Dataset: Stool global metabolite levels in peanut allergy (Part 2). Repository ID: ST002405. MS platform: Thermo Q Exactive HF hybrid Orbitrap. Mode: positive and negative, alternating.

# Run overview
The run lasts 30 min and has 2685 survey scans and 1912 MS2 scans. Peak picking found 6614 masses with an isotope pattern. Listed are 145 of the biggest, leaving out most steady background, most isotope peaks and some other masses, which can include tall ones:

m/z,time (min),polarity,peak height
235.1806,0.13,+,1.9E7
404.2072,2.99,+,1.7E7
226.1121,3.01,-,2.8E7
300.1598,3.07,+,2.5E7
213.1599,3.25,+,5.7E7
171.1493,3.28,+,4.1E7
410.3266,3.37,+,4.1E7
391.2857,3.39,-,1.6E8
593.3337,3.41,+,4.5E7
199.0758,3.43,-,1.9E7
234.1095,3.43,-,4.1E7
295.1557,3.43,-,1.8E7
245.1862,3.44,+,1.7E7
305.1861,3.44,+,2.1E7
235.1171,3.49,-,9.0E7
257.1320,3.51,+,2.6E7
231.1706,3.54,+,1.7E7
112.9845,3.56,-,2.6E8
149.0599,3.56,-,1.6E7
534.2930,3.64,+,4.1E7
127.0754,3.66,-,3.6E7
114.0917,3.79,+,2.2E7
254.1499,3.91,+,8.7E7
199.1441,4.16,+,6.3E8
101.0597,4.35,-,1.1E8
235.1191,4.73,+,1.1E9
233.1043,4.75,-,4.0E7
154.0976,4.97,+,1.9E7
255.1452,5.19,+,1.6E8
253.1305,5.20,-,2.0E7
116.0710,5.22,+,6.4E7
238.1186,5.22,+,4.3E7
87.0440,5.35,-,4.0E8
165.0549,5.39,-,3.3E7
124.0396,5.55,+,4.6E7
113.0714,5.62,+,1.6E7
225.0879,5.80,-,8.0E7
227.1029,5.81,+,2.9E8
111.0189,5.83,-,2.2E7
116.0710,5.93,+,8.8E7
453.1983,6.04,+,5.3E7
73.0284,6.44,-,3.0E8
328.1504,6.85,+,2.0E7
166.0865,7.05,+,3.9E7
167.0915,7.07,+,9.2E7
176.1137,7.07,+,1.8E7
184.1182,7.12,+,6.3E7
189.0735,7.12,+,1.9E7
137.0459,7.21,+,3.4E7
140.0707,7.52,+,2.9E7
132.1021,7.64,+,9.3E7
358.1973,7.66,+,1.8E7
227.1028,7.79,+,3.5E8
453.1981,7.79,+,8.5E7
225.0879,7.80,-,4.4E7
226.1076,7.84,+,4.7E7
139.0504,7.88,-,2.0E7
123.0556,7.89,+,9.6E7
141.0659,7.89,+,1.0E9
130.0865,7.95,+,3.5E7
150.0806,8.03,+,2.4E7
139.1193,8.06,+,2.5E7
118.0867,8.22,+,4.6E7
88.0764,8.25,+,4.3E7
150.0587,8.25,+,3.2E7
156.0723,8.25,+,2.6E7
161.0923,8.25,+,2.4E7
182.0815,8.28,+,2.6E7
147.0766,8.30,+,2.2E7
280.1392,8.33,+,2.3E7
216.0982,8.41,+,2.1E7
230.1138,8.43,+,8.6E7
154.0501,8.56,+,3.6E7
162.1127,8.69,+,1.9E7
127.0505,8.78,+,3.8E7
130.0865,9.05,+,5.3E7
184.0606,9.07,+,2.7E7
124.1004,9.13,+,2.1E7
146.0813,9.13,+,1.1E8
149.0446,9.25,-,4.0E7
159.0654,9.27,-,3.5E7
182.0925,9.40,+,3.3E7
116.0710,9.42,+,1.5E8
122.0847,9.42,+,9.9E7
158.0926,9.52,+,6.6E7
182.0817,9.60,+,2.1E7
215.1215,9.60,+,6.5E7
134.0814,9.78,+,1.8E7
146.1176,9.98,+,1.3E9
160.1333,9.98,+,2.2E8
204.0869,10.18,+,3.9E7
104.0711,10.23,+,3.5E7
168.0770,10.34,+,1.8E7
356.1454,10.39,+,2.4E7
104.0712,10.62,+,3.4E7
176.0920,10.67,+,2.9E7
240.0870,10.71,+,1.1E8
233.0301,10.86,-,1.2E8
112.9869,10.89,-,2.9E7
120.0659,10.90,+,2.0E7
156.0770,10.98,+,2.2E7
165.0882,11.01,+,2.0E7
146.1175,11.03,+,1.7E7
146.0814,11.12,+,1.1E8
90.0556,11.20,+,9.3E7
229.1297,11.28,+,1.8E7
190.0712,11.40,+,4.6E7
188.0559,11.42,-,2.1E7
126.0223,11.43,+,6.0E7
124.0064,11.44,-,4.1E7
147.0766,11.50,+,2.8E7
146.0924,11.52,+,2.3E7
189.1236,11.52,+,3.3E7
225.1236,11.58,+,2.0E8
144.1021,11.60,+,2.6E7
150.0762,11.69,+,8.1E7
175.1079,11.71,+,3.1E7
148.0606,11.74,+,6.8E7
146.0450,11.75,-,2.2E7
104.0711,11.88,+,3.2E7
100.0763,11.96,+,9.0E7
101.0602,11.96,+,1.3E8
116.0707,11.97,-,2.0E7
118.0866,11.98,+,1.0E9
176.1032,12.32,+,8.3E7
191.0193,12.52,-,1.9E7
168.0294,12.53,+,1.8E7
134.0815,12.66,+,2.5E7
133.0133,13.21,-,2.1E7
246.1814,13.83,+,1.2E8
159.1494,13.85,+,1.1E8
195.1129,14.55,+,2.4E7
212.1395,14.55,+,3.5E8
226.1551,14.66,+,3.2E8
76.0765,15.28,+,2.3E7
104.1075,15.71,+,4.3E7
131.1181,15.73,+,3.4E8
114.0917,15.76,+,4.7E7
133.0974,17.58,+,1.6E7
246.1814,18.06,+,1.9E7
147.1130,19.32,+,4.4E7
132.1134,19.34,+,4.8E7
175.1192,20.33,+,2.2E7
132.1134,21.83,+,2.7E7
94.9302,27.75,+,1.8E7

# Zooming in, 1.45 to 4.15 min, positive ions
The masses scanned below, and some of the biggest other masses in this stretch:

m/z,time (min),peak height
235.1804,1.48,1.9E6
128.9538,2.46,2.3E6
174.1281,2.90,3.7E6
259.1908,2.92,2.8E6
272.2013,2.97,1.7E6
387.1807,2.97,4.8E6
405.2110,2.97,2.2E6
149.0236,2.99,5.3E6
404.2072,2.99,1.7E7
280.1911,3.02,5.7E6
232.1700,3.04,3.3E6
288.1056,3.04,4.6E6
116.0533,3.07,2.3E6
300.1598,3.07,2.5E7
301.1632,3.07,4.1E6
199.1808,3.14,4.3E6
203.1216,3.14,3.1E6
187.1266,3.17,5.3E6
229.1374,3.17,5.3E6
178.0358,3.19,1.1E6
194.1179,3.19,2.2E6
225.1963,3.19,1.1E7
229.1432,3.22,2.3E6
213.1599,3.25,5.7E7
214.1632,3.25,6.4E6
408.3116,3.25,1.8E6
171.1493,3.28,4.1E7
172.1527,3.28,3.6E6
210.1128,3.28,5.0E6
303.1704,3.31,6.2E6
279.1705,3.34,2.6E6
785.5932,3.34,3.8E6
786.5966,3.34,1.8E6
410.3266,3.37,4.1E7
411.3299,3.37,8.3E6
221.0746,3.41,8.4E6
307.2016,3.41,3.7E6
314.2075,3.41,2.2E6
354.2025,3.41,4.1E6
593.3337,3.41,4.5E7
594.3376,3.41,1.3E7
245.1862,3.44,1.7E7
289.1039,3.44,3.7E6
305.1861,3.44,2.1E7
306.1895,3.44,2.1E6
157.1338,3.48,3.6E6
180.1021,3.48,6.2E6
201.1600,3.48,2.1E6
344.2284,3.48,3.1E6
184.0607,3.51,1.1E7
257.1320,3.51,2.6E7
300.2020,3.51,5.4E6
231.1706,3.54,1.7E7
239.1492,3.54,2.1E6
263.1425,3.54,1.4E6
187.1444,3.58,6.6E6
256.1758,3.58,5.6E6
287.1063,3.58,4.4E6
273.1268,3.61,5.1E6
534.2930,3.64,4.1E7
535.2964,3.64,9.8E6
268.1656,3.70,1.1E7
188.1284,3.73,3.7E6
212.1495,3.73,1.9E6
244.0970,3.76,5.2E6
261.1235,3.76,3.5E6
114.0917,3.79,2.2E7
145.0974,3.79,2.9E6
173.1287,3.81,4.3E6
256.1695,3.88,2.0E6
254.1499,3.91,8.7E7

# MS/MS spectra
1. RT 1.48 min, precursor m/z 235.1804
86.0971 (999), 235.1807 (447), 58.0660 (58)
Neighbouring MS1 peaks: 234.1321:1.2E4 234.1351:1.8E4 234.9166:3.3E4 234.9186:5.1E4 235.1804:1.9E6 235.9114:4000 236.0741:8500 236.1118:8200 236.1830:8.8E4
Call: Ion C14H23N2O+, likely [M+H]+ of C14H22N2O; structure open. (p = 0.88).
Peak assignments: 235.1807 C14H23N2O+ (precursor) | 86.0971 C5H12N+ | 58.0660 C3H8N+

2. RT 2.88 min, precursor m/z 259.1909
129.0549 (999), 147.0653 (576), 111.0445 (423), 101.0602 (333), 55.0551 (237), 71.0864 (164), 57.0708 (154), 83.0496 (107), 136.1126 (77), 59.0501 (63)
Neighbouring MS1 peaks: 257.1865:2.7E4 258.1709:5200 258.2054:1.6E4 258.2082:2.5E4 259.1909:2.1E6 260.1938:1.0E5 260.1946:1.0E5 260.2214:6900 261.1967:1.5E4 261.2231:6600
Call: [M+H]+ of C14H26O4; probably Mono(2-ethylhexyl) adipate, CCCCC(CC)COC(=O)CCCCC(=O)O or a near isomer. (p = 0.82). Likely class: Fatty Acyls.
Chance of each structure for C14H26O4 [M+H]+: Mono(2-ethylhexyl) adipate, CCCCC(CC)COC(=O)CCCCC(=O)O: 0.40 | Diisobutyl adipate, CC(C)COC(=O)CCCCC(=O)OCC(C)C: 0.04 | none of these: 0.56
Peak assignments: 147.0653 C6H11O4+ | 129.0549 C6H9O3+ | 111.0445 C6H7O2+ | 101.0602 C5H9O2+ | 83.0496 C5H7O+ | 71.0864 C5H11+ | 59.0501 C3H7O+ | 57.0708 C4H9+ | 55.0551 C4H7+

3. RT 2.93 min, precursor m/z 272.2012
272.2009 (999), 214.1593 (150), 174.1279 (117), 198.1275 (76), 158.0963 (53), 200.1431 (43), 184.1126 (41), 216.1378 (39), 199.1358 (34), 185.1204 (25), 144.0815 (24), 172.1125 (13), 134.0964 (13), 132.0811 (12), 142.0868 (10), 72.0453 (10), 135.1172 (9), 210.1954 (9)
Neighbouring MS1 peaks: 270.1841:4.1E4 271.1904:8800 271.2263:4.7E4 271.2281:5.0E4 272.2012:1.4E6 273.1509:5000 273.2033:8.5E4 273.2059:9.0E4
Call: Best ion formula, uncertain: C18H26NO+. The call may need more than this one scan. (p = 0.70).
Peak assignments: 272.2009 C18H26NO+ (precursor) | 216.1378 C14H18NO+ loss of C4H8 | 214.1593 C15H20N+ loss of C3H6O | 200.1431 C14H18N+ loss of C4H8O | 199.1358 C14H17N+• | 198.1275 C14H16N+ loss of C4H10O | 185.1204 C13H15N+• | 184.1126 C13H14N+ loss of C5H12O | 174.1279 C12H16N+ loss of C6H10O | 172.1125 C12H14N+ | 158.0963 C11H12N+ | 144.0815 C10H10N+ | 135.1172 C10H15+ | 134.0964 C9H12N+ | 132.0811 C9H10N+ | 72.0453 C3H6NO+

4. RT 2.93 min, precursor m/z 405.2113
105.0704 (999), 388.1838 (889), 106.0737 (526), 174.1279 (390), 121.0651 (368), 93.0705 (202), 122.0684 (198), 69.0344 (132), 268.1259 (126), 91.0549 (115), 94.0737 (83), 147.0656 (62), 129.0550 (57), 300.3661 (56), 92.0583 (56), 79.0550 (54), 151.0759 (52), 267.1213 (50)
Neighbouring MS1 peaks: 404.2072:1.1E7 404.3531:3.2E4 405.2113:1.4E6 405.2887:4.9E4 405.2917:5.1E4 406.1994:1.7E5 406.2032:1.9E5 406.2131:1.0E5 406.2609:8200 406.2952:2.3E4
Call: The ion is C22H30NO6+. What was isolated is the M+1 isotope of that ion. (p = 0.94)

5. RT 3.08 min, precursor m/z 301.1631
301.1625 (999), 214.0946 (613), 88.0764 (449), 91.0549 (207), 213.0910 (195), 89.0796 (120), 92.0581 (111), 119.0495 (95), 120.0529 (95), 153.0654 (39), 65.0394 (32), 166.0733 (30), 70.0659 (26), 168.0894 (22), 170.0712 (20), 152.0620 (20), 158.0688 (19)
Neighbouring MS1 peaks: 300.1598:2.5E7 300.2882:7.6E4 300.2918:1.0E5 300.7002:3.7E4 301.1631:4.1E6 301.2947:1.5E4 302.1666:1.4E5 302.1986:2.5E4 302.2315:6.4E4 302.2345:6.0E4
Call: Ion C18H22NO3+, likely [M+H]+ of C18H21NO3; structure open. What was isolated is the M+1 isotope of that ion. (p = 0.86)

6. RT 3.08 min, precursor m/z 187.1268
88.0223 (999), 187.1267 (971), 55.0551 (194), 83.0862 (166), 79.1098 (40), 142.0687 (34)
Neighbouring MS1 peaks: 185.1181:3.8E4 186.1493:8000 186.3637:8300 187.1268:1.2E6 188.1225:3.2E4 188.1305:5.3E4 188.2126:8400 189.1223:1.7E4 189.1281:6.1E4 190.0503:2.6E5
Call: Likely 3-cyclohexyl-1,1-dimethylthiourea, CN(C)C(=S)NC1CCCCC1 (C9H18N2S, [M+H]+). (p = 0.75).
Chance of each structure for C9H18N2S [M+H]+: 3-cyclohexyl-1,1-dimethylthiourea, CN(C)C(=S)NC1CCCCC1: 0.75 | none of these: 0.25
Peak assignments: 187.1267 C9H19N2S+ (precursor) | 88.0223 C3H6NS+ loss of C6H13N | 83.0862 C6H11+ from *C1CCCCC1 | 55.0551 C4H7+

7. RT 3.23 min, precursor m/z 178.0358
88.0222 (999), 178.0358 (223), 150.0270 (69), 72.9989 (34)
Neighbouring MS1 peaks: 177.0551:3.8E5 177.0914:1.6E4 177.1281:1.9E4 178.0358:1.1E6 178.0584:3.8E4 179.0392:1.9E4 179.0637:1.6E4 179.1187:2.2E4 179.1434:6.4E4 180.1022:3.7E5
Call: Best ion formula, uncertain: C6H12NOS2+. (p = 0.67).
Chance of each structure for C6H11NOS2 [M+H]+: 2-oxopropyl N,N-dimethylcarbamodithioate, CC(=O)CSC(=S)N(C)C: 0.08 | methyl N-methyl-N-prop-2-enoxycarbamodithioate, C=CCON(C)C(=S)SC: 0.03 | none of these: 0.89
Peak assignments: 178.0358 C6H12NOS2+ (precursor) | 88.0222 C3H6NS+ loss of C3H6OS

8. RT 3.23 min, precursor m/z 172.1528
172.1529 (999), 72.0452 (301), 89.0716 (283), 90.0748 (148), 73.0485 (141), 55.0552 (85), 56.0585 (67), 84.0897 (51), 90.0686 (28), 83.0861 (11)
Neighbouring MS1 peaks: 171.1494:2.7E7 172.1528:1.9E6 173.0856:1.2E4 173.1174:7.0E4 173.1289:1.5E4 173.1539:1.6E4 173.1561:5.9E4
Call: Ion C9H19N2O+, likely [M+H]+ of C9H18N2O; structure open. What was isolated is the M+1 isotope of that ion. (p = 0.85)

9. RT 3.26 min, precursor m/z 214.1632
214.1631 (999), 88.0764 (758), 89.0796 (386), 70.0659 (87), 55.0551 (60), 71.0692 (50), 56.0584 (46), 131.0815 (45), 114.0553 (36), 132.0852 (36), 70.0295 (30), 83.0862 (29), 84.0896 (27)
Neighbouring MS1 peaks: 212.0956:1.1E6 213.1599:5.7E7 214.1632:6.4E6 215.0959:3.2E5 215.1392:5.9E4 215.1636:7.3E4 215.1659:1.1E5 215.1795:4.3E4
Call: Ion C11H21N2O2+, likely [M+H]+ of C11H20N2O2; structure open. (p = 0.92) Likely class: Oxazinanes. What was isolated is the M+1 isotope of that ion.

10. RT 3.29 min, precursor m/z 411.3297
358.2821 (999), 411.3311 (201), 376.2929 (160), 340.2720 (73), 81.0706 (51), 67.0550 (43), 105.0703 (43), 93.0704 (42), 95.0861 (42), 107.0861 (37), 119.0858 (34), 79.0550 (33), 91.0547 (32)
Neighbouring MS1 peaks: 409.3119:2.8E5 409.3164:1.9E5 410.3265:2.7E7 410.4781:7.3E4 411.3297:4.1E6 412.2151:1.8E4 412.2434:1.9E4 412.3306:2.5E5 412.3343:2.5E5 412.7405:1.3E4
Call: The ion is C24H44NO4+. What was isolated is the M+1 isotope of that ion.

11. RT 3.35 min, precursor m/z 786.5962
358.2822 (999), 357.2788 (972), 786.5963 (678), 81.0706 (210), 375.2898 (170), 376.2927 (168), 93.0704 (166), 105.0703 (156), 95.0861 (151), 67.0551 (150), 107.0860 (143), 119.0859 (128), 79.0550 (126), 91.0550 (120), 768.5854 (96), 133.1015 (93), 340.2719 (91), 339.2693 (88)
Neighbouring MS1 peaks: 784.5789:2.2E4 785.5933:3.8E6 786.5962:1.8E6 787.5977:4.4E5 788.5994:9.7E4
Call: The ion is C48H81O8+. What was isolated is the M+1 isotope of that ion. (p = 0.98)

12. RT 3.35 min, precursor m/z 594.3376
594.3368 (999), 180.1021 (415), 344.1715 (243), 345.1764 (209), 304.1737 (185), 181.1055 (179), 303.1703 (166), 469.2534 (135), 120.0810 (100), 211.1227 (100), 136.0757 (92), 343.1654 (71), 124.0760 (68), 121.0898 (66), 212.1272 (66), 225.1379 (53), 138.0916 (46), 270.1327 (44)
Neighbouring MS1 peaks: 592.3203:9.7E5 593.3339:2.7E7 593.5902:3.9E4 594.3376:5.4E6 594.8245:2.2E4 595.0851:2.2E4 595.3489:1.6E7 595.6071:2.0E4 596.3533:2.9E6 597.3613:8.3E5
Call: Best ion formula, uncertain: C33H45N4O6+. What was isolated is the M+1 isotope of that ion. (p = 0.71)

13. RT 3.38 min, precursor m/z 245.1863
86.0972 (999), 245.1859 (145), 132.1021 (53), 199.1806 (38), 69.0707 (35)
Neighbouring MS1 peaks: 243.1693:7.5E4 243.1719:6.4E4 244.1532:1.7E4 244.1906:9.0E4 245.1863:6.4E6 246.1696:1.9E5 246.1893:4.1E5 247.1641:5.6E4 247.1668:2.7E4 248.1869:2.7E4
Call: Ion C12H25N2O3+, likely [M+H]+ of C12H24N2O3; structure open. (p = 1.00).
Chance of each structure for C12H24N2O3 [M+H]+: Isoleucylisoleucine, CCC(C)C(N)C(=O)NC(C(=O)O)C(C)CC: 0.06 | Leucylleucine, CC(C)CC(N)C(=O)NC(CC(C)C)C(=O)O: 0.05 | H-Leu-Ile-OH, CCC(C)C(NC(=O)C(N)CC(C)C)C(=O)O: 0.05 | H-Ile-Leu-OH, CCC(C)C(N)C(=O)NC(CC(C)C)C(=O)O: 0.04 | none of these: 0.80
Peak assignments: 245.1859 C12H25N2O3+ (precursor) | 132.1021 C6H14NO2+ | 86.0972 C5H12N+

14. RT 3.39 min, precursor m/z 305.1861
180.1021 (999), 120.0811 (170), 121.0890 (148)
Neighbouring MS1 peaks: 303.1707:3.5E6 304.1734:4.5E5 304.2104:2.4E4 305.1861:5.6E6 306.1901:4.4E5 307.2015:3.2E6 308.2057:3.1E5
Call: The ion is C17H25N2O3+. This scan alone may not settle the call. (p = 0.96).
Peak assignments: 180.1021 C10H14NO2+ | 121.0890 C8H11N+• | 120.0811 C8H10N+

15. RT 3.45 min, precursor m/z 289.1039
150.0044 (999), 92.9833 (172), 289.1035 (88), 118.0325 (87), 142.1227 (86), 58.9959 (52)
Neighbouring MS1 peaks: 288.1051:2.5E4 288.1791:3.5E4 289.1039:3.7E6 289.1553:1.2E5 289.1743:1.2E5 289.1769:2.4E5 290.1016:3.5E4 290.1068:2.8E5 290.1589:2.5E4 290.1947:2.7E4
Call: Formula candidates: C12H21N2O2S2+ 0.81; C11H17N2O7+ 0.17. If right, neutral C12H20N2O2S2, [M+H]+. Assuming C12H21N2O2S2+: assigned product ions: 150.0044 C4H8NOS2+, 142.1227 C8H16NO+, 118.0325 C4H8NOS+, 92.9833 C2H5S2+, 58.9959 C2H3S+. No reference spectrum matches.

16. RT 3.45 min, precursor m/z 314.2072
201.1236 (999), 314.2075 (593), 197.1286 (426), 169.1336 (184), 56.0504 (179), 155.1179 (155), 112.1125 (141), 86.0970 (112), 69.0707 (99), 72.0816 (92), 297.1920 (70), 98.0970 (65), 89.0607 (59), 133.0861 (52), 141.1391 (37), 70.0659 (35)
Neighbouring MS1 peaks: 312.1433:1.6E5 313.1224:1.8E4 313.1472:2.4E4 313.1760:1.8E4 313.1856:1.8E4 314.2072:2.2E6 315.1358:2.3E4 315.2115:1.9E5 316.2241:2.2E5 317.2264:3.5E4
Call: Ion C15H28N3O4+, likely [M+H]+ of C15H27N3O4; structure open. (p = 0.78). Likely class: Carboxylic acids and derivatives.
Peak assignments: 314.2075 C15H28N3O4+ (precursor) | 201.1236 C9H17N2O3+ | 197.1286 C10H17N2O2+ | 169.1336 C9H17N2O+ | 155.1179 C8H15N2O+ | 112.1125 C7H14N+ | 98.0970 C6H12N+ | 86.0970 C5H12N+ | 72.0816 C4H10N+ | 69.0707 C5H9+ | 56.0504 C3H6N+

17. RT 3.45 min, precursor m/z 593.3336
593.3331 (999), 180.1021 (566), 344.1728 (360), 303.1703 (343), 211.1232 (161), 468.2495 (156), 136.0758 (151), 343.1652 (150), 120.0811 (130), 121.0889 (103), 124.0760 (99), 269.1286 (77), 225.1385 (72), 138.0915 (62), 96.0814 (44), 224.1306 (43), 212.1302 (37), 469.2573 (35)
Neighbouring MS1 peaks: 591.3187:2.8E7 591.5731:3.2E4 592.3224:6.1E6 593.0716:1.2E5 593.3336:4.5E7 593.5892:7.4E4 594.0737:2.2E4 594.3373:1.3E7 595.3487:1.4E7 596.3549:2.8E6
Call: Tentatively Urobilinogen, CCC1=C(C)C(Cc2[nH]c(Cc3[nH]c(CC4NC(=O)C(C)=C4CC)c(C)c3CCC(=O)O)c(CCC(=O)O)c2C)NC1=O (C33H44N4O6, [M+H]+). (p = 0.68). Likely class: Tetrapyrroles and derivatives.
Chance of each structure for C33H44N4O6 [M+H]+: Urobilinogen, CCC1=C(C)C(Cc2[nH]c(Cc3[nH]c(CC4NC(=O)C(C)=C4CC)c(C)c3CCC(=O)O)c(CCC(=O)O)c2C)NC1=O: 0.68 | CCC1=C(C)C(Cc2[nH]c(Cc3[nH]c(CC4NC(=O)C(CC)=C4C)c(C)c3CCC(=O)O)c(CCC(=O)O)c2C)NC1=O: 0.06 | none of these: 0.26
Peak assignments: 593.3331 C33H45N4O6+ (precursor) | 468.2495 C26H34N3O5+ | 344.1728 C19H24N2O4+• | 343.1652 C19H23N2O4+ | 303.1703 C17H23N2O3+ | 269.1286 C16H17N2O2+ | 225.1385 C15H17N2+ | 211.1232 C14H15N2+ | 180.1021 C10H14NO2+ | 138.0915 C8H12NO+ | 136.0758 C8H10NO+ | 124.0760 C7H10NO+ | 121.0889 C8H11N+• | 120.0811 C8H10N+ | 96.0814 C6H10N+

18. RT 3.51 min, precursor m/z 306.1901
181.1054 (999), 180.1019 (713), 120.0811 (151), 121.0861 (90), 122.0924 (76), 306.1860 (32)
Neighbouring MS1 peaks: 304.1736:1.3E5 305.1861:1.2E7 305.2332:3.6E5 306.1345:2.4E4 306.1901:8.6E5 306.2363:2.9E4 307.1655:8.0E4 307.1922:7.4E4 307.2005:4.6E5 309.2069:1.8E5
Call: Best ion formula, uncertain: C17H25N2O3+. What was isolated is the M+1 isotope of that ion.

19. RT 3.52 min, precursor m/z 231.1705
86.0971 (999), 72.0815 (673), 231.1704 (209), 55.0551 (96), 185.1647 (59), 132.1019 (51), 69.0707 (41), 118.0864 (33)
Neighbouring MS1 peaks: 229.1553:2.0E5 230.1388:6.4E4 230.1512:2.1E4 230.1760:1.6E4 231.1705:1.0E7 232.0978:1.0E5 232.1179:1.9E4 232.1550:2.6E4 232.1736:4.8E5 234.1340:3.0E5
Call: [M+H]+ of C11H22N2O3; a weak lead is ValylIsoleucine, CCC(C)C(NC(=O)C(N)C(C)C)C(=O)O or something close to it. (p = 0.55). Likely class: Carboxylic acids and derivatives.
Peak assignments: 231.1704 C11H23N2O3+ (precursor) | 185.1647 C10H21N2O+ loss of CH2O2 | 132.1019 C6H14NO2+ loss of C5H9NO | 86.0971 C5H12N+ | 72.0815 C4H10N+ | 69.0707 C5H9+ | 55.0551 C4H7+

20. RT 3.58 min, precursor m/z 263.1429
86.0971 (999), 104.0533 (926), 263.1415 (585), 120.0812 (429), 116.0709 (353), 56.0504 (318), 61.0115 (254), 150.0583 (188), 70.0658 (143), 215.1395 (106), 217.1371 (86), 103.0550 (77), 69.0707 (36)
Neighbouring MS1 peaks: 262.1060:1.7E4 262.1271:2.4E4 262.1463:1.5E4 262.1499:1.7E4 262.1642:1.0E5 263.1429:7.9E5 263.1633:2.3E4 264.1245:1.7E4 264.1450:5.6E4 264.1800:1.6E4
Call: Ion C11H23N2O3S+, likely [M+H]+ of C11H22N2O3S; structure open. (p = 0.95). Likely class: Carboxylic acids and derivatives.
Peak assignments: 263.1415 C11H23N2O3S+ (precursor) | 217.1371 C10H21N2OS+ loss of CH2O2 | 215.1395 C10H19N2O3+ loss of CH4S | 150.0583 C5H12NO2S+ | 120.0812 C8H10N+ | 116.0709 C5H10NO2+ | 104.0533 C4H10NS+ | 103.0550 C8H7+ | 86.0971 C5H12N+ | 70.0658 C4H8N+ | 61.0115 C2H5S+ | 56.0504 C3H6N+

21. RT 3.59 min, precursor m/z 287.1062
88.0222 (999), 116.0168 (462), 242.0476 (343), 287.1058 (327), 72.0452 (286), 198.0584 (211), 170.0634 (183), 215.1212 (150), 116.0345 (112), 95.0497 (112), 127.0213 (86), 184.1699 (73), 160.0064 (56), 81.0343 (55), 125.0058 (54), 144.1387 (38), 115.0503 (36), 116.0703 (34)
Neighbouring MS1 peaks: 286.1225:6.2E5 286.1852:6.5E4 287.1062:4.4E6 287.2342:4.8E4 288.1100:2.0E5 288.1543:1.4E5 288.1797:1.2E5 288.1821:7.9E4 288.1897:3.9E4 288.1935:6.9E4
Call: Ion C12H19N2O4S+, likely [M+H]+ of C12H18N2O4S; structure open. (p = 0.82).
Chance of each structure for C12H18N2O4S [M+H]+: CN(C)Cc1ccc(CSCCNC(=O)C(=O)O)o1 (in silico): 0.22 | none of these: 0.78
Peak assignments: 287.1058 C12H19N2O4S+ (precursor) | 242.0476 C10H12NO4S+ loss of C2H7N | 215.1212 C10H19N2OS+ loss of C2O3 | 198.0584 C9H12NO2S+ loss of C3H7NO2 | 170.0634 C8H12NOS+ | 160.0064 C5H6NO3S+ | 127.0213 C6H7OS+ | 125.0058 C6H5OS+ | 116.0345 C4H6NO3+ | 116.0168 C4H6NOS+ | 95.0497 C6H7O+ | 88.0222 C3H6NS+ | 81.0343 C5H5O+ | 72.0452 C3H6NO+

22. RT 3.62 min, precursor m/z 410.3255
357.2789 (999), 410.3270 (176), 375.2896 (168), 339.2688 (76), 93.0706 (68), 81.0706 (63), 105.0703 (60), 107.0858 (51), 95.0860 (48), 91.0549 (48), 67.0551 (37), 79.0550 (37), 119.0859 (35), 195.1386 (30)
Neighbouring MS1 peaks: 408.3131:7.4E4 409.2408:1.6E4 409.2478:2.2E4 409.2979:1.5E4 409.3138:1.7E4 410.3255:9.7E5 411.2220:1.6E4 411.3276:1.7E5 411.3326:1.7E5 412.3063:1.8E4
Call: [M+NH4]+ of ChenoDeoxyCholic acid (C24H40O4); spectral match. CC(CCC(=O)O)C1CCC2C3C(O)CC4CC(O)CCC4(C)C3CCC12C Alternative with the same formula: Deoxycholic acid (CC(CCC(=O)O)C1CCC2C3CCC4CC(O)CCC4(C)C3CC(O)C12C). Compound class: Steroids and steroid derivatives.
Peak assignments: 410.3270 C24H44NO4+ (precursor) | 375.2896 C24H39O3+ loss of H2O + NH3 | 357.2789 C24H37O2+ loss of 2 H2O + NH3 | 339.2688 C24H35O+ | 195.1386 C12H19O2+ | 119.0859 C9H11+ | 107.0858 C8H11+ | 105.0703 C8H9+ | 95.0860 C7H11+ | 93.0706 C7H9+ | 91.0549 C7H7+ | 81.0706 C6H9+ | 79.0550 C6H7+ | 67.0551 C5H7+

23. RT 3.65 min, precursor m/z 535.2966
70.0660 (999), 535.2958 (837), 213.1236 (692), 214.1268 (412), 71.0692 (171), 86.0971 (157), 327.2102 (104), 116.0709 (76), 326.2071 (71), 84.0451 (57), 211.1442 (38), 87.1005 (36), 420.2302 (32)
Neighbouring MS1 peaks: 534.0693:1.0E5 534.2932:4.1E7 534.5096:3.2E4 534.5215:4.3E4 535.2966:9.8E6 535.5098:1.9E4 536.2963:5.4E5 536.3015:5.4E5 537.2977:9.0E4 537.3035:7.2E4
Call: Ion C26H40N5O7+, likely [M+H]+ of C26H39N5O7; structure open. What was isolated is the M+1 isotope of that ion. (p = 0.90)

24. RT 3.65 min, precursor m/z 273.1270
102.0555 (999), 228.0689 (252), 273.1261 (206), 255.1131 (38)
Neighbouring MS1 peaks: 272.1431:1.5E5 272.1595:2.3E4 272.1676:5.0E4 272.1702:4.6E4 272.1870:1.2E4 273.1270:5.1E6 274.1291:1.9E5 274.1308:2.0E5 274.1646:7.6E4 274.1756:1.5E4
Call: Best ion formula, uncertain: C12H21N2O3S+. (p = 0.73).
Peak assignments: 273.1261 C12H21N2O3S+ (precursor) | 228.0689 C10H14NO3S+ loss of C2H7N | 102.0555 C4H8NO2+

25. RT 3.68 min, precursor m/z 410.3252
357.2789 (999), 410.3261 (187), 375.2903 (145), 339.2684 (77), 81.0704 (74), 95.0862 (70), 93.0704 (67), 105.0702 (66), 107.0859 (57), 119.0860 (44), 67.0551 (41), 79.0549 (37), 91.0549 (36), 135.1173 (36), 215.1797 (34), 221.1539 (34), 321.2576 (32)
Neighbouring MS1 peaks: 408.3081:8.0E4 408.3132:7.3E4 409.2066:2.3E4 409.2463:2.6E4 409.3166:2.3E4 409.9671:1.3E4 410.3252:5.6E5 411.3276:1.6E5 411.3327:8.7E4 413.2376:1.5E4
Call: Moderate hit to ChenoDeoxyCholic acid, CC(CCC(=O)O)C1CCC2C3C(O)CC4CC(O)CCC4(C)C3CCC12C; C24H40O4 as [M+NH4]+. The formula is firmer than the structure. The spectrum does not separate it from Deoxycholic acid (CC(CCC(=O)O)C1CCC2C3CCC4CC(O)CCC4(C)C3CC(O)C12C).
Peak assignments: 410.3261 C24H44NO4+ (precursor) | 375.2903 C24H39O3+ loss of H2O + NH3 | 357.2789 C24H37O2+ loss of 2 H2O + NH3 | 339.2684 C24H35O+ | 321.2576 C24H33+ | 221.1539 C14H21O2+ | 215.1797 C16H23+ | 135.1173 C10H15+ | 119.0860 C9H11+ | 107.0859 C8H11+ | 105.0702 C8H9+ | 95.0862 C7H11+ | 93.0704 C7H9+ | 91.0549 C7H7+ | 81.0704 C6H9+ | 79.0549 C6H7+ | 67.0551 C5H7+

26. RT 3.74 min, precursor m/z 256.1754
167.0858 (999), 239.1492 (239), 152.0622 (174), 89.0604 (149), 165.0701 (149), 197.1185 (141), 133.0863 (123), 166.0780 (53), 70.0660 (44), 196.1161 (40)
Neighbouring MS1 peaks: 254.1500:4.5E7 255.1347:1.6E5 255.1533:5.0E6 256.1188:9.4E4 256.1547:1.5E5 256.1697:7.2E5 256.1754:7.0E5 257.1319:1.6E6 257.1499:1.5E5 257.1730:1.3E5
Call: The ion is C10H26NO6+. This scan alone may not settle the call. Much of the strong signal is not assigned to this ion. The spectrum may be mixed.

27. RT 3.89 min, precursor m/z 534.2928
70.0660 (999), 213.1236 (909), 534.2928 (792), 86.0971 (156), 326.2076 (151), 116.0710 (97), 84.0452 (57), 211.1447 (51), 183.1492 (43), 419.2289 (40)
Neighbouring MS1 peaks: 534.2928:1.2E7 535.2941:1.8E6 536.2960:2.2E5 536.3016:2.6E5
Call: Ion C26H40N5O7+, likely [M+H]+ of C26H39N5O7; structure open. (p = 0.95).
Peak assignments: 534.2928 C26H40N5O7+ (precursor) | 419.2289 C21H31N4O5+ | 326.2076 C16H28N3O4+ | 213.1236 C10H17N2O3+ | 211.1447 C11H19N2O2+ | 183.1492 C10H19N2O+ | 116.0710 C5H10NO2+ | 86.0971 C5H12N+ | 84.0452 C4H6NO+ | 70.0660 C4H8N+

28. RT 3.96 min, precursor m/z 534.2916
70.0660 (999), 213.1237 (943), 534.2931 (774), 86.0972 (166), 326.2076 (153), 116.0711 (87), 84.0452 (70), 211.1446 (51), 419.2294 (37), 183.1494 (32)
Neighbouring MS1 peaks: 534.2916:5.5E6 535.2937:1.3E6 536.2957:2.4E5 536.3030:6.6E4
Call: Ion C26H40N5O7+, likely [M+H]+ of C26H39N5O7; structure open. (p = 0.95).
Peak assignments: 534.2931 C26H40N5O7+ (precursor) | 326.2076 C16H28N3O4+ | 213.1237 C10H17N2O3+ | 211.1446 C11H19N2O2+ | 116.0711 C5H10NO2+ | 86.0972 C5H12N+ | 84.0452 C4H6NO+ | 70.0660 C4H8N+

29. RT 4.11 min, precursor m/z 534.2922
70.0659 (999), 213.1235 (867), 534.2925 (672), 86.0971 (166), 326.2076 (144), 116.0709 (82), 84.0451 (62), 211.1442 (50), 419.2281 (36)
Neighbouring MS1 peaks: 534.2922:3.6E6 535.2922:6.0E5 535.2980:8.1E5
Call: Ion C26H40N5O7+, likely [M+H]+ of C26H39N5O7; structure open. (p = 0.95).
Peak assignments: 534.2925 C26H40N5O7+ (precursor) | 326.2076 C16H28N3O4+ | 213.1235 C10H17N2O3+ | 211.1442 C11H19N2O2+ | 116.0709 C5H10NO2+ | 86.0971 C5H12N+ | 84.0451 C4H6NO+ | 70.0659 C4H8N+

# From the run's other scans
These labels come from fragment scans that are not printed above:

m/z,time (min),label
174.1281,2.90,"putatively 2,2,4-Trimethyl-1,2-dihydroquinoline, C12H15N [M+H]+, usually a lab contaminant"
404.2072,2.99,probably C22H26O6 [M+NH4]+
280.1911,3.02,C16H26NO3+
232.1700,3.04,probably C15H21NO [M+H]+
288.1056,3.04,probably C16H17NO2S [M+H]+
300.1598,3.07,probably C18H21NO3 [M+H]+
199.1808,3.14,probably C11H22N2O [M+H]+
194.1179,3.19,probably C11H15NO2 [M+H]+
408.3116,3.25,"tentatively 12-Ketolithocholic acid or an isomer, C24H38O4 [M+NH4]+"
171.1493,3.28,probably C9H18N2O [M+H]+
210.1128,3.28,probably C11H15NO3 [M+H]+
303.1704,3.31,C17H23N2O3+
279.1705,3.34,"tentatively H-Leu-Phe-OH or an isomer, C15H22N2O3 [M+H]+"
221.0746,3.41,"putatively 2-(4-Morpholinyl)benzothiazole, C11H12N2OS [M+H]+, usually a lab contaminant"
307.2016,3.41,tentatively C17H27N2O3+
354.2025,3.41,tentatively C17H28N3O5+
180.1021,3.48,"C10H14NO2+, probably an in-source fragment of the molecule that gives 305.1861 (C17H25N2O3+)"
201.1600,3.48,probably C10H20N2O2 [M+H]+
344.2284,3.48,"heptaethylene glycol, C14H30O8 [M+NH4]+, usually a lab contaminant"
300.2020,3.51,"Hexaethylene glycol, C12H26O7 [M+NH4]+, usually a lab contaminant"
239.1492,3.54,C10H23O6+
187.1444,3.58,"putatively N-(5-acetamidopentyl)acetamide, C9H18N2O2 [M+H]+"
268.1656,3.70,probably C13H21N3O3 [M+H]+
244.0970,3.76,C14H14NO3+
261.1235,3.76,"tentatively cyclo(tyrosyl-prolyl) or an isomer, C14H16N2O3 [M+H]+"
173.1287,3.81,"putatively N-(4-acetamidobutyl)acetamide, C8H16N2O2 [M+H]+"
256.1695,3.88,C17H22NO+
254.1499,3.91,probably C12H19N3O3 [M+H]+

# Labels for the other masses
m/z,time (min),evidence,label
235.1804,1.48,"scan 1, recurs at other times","probably C14H22N2O [M+H]+ (perhaps background, or a peak's tail)"
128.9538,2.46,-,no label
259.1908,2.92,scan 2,"likely Mono(2-ethylhexyl) adipate or an isomer, C14H26O4 [M+H]+, usually a lab contaminant"
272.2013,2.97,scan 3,tentatively C18H26NO+
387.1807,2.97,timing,probably [M+H]+ of the molecule that gives 404.2072 (C22H26O6)
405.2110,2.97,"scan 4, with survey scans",probably an isotope peak of 404.2072
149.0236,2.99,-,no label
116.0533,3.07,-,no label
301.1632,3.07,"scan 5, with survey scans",probably an isotope peak of 300.1598
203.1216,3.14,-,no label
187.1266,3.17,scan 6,"likely 3-cyclohexyl-1,1-dimethylthiourea, C9H18N2S [M+H]+"
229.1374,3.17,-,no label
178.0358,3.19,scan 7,tentatively C6H12NOS2+
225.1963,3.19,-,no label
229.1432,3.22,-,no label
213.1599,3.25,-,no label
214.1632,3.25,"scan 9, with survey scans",probably an isotope peak of 213.1599
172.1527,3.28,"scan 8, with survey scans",probably an isotope peak of 171.1493
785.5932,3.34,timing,probably [2M+H]+ of the molecule that gives 410.3266 (putatively ChenoDeoxyCholic acid or an isomer)
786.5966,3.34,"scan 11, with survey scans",probably an isotope peak of 785.5932
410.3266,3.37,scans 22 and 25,"putatively ChenoDeoxyCholic acid or an isomer, C24H40O4 [M+NH4]+"
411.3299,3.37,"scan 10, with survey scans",probably an isotope peak of 410.3266
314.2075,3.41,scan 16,probably C15H27N3O4 [M+H]+
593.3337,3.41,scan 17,"tentatively Urobilinogen, C33H44N4O6 [M+H]+"
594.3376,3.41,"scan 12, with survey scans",probably an isotope peak of 593.3337
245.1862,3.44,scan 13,probably C12H24N2O3 [M+H]+
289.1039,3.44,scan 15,no label
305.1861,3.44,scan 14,probably C17H25N2O3+
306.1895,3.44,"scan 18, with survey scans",probably an isotope peak of 305.1861
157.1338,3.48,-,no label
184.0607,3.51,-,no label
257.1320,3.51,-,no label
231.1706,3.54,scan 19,"tentatively ValylIsoleucine or an isomer, C11H22N2O3 [M+H]+"
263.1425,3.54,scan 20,probably C11H22N2O3S [M+H]+
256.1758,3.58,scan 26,"probably C10H26NO6+ (the spectrum may be mixed), in a PEG-type series, so probably a contaminant"
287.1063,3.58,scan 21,probably C12H18N2O4S [M+H]+
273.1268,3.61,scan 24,tentatively C12H21N2O3S+
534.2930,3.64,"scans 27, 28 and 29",probably C26H39N5O7 [M+H]+
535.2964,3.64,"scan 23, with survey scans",probably an isotope peak of 534.2930
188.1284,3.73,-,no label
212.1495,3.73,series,"probably a PEG-type polymer or detergent, in a series with steps of C2H4O"
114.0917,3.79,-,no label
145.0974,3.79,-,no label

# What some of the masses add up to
- At 2.99 min, 2 masses probably come from one molecule, C22H26O6: 404.2072 [M+NH4]+ and 387.1807 [M+H]+.
- At 3.37 min, 2 masses probably come from one molecule, putatively ChenoDeoxyCholic acid or an isomer (C24H40O4): 410.3266 [M+NH4]+ and 785.5932 [2M+H]+.